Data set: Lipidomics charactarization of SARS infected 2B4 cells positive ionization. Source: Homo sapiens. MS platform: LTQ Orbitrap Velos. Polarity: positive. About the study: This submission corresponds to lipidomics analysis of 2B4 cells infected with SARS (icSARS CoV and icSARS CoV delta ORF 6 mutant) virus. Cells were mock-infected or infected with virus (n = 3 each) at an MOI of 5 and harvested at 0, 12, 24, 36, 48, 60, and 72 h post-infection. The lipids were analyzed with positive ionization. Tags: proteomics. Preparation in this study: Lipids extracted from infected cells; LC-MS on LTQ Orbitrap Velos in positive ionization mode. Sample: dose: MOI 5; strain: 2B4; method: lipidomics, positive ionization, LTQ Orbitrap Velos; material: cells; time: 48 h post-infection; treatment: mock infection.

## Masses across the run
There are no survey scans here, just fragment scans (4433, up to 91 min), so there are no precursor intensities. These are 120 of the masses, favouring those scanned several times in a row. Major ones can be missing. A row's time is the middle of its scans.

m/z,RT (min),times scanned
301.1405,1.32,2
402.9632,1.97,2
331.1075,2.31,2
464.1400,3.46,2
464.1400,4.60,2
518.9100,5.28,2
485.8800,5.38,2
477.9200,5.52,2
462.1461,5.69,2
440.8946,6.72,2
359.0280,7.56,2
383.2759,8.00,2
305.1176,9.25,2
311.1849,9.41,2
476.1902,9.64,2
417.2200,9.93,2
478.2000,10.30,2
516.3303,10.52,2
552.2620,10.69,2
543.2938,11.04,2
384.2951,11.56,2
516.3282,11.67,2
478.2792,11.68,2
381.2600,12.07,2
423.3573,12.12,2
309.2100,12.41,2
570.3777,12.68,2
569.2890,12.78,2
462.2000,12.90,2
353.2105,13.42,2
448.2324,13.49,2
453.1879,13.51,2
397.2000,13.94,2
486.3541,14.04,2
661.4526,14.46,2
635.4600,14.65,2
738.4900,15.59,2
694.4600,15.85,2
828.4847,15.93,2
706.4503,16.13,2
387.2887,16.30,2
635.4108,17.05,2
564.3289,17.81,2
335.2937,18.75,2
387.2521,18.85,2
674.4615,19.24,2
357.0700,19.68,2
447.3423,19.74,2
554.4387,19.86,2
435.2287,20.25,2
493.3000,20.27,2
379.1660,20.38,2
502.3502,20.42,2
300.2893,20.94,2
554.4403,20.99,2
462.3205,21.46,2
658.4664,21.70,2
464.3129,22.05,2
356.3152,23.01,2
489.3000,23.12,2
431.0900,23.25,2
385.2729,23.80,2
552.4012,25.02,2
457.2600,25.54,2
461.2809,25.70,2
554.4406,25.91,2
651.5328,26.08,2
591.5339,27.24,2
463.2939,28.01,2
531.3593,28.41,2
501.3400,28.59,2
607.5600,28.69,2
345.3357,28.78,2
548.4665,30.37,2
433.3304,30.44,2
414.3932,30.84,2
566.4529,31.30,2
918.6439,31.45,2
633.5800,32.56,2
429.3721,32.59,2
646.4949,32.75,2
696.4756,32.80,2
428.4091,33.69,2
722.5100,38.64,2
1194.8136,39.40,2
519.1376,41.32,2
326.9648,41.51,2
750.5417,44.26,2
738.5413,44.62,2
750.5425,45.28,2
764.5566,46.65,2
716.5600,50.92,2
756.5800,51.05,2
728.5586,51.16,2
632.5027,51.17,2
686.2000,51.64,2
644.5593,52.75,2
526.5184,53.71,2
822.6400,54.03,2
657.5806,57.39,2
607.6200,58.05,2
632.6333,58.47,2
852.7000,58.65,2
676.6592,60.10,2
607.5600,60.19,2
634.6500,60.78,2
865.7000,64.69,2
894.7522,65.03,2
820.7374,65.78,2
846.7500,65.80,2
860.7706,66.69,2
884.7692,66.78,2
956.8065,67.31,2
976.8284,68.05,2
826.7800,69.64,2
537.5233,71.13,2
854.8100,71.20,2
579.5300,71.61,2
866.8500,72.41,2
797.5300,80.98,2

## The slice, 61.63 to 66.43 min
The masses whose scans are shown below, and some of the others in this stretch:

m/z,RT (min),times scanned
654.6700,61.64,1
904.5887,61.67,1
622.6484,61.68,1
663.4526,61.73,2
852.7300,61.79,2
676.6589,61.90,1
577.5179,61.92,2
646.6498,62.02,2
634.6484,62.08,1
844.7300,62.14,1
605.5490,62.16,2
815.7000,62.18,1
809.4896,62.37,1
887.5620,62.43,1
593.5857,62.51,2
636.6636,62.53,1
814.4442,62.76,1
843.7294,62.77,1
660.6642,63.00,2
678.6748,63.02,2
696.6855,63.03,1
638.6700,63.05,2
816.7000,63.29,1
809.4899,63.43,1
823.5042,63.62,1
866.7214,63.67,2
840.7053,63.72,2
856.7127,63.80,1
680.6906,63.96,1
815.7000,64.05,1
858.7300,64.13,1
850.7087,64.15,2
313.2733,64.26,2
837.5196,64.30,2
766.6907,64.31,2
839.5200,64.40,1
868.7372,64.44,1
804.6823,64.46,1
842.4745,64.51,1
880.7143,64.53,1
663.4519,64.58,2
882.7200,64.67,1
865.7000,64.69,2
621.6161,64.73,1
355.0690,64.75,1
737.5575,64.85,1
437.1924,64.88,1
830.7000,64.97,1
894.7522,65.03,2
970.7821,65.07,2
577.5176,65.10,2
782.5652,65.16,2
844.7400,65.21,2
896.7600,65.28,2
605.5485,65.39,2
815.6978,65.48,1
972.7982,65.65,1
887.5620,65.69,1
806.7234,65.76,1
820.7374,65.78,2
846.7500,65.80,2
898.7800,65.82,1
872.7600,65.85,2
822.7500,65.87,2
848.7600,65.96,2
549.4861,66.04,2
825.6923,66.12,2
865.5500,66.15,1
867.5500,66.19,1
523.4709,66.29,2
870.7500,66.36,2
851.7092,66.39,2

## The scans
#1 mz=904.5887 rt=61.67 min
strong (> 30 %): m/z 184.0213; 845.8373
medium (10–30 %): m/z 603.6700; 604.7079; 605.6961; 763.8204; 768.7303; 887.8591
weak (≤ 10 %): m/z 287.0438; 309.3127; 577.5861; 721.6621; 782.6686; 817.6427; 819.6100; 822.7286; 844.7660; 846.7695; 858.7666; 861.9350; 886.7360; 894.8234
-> Tentative composition C47H87NO13P+. Much of the strong signal is not assigned to this ion.

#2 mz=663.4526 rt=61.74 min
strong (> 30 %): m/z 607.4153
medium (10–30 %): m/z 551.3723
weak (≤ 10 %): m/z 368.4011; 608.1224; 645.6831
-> Ion formula C42H64O4P+; adduct and structure open. A better scan would help confirm this. Much of the strong signal is not assigned to this ion.

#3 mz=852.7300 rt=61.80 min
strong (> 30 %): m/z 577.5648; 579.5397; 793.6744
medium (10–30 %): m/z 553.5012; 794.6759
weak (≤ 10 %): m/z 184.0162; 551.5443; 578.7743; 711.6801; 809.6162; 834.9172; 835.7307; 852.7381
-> Tentative composition C51H98NO8+. A better scan would help confirm this.

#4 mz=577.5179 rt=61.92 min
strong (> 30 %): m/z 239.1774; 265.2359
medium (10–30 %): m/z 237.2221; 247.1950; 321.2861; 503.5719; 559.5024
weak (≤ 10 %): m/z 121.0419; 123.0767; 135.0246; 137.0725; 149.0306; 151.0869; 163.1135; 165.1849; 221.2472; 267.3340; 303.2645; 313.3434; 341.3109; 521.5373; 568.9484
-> Ion formula C37H69O4+; adduct and structure open. A better scan would help confirm this.

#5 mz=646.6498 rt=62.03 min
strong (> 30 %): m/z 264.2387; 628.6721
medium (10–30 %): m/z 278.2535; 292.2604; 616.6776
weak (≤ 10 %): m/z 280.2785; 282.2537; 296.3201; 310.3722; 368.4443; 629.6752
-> Tentative composition C43H84NO2+. A better scan would help confirm this. Much of the strong signal is not assigned to this ion.

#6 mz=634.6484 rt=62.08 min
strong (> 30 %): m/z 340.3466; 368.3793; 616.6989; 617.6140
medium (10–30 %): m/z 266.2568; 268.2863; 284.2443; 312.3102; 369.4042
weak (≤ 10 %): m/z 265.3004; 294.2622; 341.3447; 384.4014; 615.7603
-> Ion formula C42H84NO2+; adduct and structure open. A better scan would help confirm this.

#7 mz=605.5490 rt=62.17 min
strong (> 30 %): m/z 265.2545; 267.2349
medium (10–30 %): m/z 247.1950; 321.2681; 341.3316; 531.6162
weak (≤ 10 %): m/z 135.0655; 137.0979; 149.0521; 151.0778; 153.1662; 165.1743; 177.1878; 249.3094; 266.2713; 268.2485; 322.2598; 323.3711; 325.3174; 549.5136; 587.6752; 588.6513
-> Tentative composition C39H73O4+.

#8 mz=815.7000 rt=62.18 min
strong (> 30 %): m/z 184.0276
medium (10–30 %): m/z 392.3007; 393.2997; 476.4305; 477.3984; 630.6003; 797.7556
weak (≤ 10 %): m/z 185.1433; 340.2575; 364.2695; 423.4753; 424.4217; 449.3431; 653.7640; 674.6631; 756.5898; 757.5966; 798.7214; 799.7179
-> Tentative composition C47H96N2O6P+. A better scan would help confirm this.

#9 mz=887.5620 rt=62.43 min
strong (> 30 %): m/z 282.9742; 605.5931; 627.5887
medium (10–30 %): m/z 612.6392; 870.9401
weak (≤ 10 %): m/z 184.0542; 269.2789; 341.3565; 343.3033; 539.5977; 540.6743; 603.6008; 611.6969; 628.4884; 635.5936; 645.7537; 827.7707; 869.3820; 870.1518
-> Tentative composition C47H84O13P+. A better scan would help confirm this.

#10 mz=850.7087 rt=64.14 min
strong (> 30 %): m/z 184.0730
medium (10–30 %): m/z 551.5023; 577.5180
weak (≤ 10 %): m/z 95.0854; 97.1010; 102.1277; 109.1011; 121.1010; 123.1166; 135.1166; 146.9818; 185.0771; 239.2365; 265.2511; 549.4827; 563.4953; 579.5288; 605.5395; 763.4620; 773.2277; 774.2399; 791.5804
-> Low-mass fragments fit 123.1166 C9H15+, 109.1011 C8H13+, 95.0854 C7H11+.

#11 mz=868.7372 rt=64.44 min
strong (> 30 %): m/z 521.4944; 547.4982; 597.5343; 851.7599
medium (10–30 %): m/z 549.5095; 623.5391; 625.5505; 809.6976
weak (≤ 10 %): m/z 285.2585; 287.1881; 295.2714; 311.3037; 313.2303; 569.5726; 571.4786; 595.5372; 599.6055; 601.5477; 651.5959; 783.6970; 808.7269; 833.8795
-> Tentative composition C55H98NO6+.

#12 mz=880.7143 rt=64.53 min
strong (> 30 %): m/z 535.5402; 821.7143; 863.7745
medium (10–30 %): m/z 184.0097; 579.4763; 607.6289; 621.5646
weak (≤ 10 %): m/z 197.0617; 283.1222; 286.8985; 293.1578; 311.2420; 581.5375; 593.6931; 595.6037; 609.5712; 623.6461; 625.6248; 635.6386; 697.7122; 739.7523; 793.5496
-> Tentative composition C52H99NO7P+. A better scan would help confirm this.

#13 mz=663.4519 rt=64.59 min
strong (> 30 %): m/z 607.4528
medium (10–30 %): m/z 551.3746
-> Ion formula C42H64O4P+; adduct and structure open. A better scan would help confirm this. Much of the strong signal is not assigned to this ion.

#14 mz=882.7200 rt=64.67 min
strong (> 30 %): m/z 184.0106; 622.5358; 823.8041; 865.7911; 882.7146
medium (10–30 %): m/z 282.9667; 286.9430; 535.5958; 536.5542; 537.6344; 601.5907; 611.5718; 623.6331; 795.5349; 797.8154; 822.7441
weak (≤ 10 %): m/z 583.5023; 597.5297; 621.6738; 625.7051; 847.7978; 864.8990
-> Tentative composition C52H99NO7P+. What was isolated is the M+2 isotope of that ion.

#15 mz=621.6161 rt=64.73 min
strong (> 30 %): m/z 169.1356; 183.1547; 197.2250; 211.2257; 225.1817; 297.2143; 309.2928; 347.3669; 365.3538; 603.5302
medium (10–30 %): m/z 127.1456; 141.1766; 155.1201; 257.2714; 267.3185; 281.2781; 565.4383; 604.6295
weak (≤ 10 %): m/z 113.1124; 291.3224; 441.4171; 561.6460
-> Tentative composition C41H81O3+. A better scan would help confirm this. Much of the strong signal is not assigned to this ion.

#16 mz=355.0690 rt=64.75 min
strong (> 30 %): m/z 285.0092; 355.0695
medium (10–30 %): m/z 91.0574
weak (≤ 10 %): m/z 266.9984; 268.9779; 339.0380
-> Reads as siloxane background ion. Estimated probability 0.95.

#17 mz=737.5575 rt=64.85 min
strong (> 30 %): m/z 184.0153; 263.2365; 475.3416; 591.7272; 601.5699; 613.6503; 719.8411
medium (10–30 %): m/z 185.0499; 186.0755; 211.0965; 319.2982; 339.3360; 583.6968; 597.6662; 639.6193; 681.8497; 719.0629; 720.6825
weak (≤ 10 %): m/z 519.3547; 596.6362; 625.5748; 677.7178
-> Tentative composition C42H78N2O6P+. A better scan would help confirm this.

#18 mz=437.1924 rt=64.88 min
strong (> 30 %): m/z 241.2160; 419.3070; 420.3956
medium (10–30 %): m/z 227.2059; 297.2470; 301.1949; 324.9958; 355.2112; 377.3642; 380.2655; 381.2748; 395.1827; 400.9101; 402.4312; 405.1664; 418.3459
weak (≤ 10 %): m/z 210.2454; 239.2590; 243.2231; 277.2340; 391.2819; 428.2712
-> Mass differences fit CH4O to 405.1664, C2H2O to 395.1827.

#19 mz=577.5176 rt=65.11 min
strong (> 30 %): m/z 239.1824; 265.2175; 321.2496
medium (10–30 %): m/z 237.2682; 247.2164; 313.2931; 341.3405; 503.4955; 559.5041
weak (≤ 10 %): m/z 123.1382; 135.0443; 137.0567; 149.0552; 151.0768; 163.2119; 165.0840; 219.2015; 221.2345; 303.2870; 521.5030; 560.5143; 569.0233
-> Tentative composition C37H69O4+.

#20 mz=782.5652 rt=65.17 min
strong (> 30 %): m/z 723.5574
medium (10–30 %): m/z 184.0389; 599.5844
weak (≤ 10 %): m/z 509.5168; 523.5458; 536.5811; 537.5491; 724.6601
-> Probably PC 34:1, C42H82NO8P, as [M+Na]+. A better scan would help confirm this. Estimated probability 0.89.
Peak formulas, by exact mass:
  m/z 184.0389 C11H6NO2+
  m/z 523.5458 C35H71O2+
  m/z 723.5574 C42H78NO6P+•

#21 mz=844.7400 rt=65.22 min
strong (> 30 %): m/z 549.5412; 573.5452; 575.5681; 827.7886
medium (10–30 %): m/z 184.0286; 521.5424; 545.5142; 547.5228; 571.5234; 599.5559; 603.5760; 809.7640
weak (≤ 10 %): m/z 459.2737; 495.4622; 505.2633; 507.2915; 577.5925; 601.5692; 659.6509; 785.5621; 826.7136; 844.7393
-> Ion formula C53H98NO6+; adduct and structure open. A better scan would help confirm this.

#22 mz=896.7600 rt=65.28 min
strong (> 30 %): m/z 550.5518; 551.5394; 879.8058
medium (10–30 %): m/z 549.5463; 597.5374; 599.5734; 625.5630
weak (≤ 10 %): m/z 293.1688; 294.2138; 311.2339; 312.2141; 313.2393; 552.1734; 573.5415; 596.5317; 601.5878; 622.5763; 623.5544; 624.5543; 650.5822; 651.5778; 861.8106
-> Tentative composition C57H100NO6+. What was isolated is the M+2 isotope of that ion.

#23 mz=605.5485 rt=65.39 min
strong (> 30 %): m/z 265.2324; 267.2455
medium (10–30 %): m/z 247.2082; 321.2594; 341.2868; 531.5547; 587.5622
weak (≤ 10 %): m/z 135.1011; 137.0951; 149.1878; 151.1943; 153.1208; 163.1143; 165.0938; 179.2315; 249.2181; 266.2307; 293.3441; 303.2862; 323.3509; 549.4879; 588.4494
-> Tentative composition C39H73O4+. A better scan would help confirm this.

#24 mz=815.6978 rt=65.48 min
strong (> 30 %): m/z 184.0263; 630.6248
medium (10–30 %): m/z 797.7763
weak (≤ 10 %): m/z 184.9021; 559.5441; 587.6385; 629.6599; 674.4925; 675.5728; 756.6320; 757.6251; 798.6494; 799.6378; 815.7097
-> Tentative composition C47H96N2O6P+.

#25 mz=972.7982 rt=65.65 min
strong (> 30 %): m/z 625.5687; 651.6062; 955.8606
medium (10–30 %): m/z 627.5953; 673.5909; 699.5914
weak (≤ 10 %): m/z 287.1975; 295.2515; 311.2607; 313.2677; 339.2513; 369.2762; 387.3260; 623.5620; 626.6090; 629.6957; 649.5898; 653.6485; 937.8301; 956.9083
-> Tentative composition C63H106NO6+. Estimated probability 0.83.
Peak formulas, by exact mass:
  m/z 339.2513 C20H35O4+
  m/z 623.5620 C39H75O5+
  m/z 625.5687 C46H73+
  m/z 627.5953 C42H77NO2+•
  m/z 651.6062 C45H79O2+
  m/z 673.5909 C47H77O2+
  m/z 699.5914 C45H79O5+

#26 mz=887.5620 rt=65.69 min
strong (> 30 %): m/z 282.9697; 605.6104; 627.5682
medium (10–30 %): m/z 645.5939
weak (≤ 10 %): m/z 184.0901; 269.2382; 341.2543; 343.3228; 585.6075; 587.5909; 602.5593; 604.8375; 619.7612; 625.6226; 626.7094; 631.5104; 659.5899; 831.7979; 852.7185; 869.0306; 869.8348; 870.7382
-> C45H85NaO13P+; most likely C45H85O13P as [M+Na]+. No structure assigned. Estimated probability 0.91. Likely class: Glycerophospholipids. A better scan would help confirm this.

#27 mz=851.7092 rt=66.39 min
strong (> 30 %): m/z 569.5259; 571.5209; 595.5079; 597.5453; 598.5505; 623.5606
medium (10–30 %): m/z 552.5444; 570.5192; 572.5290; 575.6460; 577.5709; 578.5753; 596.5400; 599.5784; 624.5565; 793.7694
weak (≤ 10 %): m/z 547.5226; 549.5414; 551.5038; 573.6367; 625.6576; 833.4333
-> C53H96NaO6+; most likely C53H96O6 as [M+Na]+. No structure assigned. A better scan would help confirm this. Estimated probability 0.90.
Peak formulas, by exact mass:
  m/z 551.5038 C35H67O4+
  m/z 569.5259 C37H70NaO2+
  m/z 577.5709 C42H73+
  m/z 595.5079 C40H67O3+
  m/z 597.5453 C37H73O5+
  m/z 623.5606 C39H75O5+

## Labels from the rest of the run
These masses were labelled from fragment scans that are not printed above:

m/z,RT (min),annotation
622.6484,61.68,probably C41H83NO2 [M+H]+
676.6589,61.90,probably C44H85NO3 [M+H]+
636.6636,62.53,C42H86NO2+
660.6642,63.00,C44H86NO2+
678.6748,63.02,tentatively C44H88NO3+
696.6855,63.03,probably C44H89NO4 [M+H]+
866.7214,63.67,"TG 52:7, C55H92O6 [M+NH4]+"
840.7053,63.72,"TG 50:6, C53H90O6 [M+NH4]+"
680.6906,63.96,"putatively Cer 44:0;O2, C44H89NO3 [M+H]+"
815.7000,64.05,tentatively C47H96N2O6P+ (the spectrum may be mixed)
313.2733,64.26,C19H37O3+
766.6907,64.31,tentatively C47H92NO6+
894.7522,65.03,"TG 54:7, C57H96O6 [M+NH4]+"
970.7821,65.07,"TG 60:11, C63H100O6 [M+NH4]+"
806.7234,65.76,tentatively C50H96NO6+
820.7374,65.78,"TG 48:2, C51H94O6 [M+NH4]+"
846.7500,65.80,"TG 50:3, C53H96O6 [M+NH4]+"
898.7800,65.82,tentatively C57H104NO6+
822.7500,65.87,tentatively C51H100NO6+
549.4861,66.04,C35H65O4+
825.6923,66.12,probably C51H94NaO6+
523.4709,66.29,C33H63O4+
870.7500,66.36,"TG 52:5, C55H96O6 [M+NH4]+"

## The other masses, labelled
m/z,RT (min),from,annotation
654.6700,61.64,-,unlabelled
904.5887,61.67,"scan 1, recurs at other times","tentatively C47H87NO13P+ (the spectrum may be mixed) (perhaps background, or a peak's tail)"
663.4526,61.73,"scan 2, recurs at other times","probably C42H64O4P+ (the spectrum may be mixed) (perhaps background, or a peak's tail)"
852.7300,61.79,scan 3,tentatively C51H98NO8+
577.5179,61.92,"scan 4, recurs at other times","probably C37H69O4+ (perhaps background, or a peak's tail)"
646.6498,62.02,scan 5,tentatively C43H84NO2+ (the spectrum may be mixed)
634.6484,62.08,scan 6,probably C42H84NO2+
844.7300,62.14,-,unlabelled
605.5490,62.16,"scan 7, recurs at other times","tentatively C39H73O4+ (perhaps background, or a peak's tail)"
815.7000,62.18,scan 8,tentatively C47H96N2O6P+
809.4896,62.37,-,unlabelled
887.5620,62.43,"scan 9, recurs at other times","tentatively C47H84O13P+ (perhaps background, or a peak's tail)"
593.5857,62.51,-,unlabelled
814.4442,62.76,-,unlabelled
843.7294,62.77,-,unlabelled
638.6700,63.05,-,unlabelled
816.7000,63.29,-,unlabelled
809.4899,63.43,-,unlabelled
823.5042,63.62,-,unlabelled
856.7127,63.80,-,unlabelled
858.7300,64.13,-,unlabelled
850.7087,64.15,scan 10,unlabelled
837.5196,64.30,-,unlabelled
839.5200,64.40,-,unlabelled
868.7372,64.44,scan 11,tentatively C55H98NO6+
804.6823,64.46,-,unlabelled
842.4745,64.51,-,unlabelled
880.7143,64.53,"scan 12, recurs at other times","tentatively C52H99NO7P+ (perhaps background, or a peak's tail)"
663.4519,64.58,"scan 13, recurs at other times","probably C42H64O4P+ (the spectrum may be mixed) (perhaps background, or a peak's tail)"
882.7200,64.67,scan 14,perhaps an isotope peak of C52H99NO7P+
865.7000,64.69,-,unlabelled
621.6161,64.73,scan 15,tentatively C41H81O3+ (the spectrum may be mixed)
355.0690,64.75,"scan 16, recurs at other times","probably a siloxane background ion (perhaps background, or a peak's tail)"
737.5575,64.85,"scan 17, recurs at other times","tentatively C42H78N2O6P+ (perhaps background, or a peak's tail)"
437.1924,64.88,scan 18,unlabelled
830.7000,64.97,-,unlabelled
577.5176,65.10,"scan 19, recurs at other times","tentatively C37H69O4+ (perhaps background, or a peak's tail)"
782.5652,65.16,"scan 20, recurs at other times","likely PC 34:1, C42H82NO8P [M+Na]+ (perhaps background, or a peak's tail)"
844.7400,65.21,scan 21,probably C53H98NO6+
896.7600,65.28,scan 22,perhaps an isotope peak of C57H100NO6+
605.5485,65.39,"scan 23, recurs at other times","tentatively C39H73O4+ (perhaps background, or a peak's tail)"
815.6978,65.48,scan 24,tentatively C47H96N2O6P+
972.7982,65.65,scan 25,tentatively C63H106NO6+
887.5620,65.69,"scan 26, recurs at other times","probably C45H85O13P [M+Na]+ (perhaps background, or a peak's tail)"
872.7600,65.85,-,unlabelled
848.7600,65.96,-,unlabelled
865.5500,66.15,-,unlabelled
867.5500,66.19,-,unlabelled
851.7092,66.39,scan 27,probably C53H96O6 [M+Na]+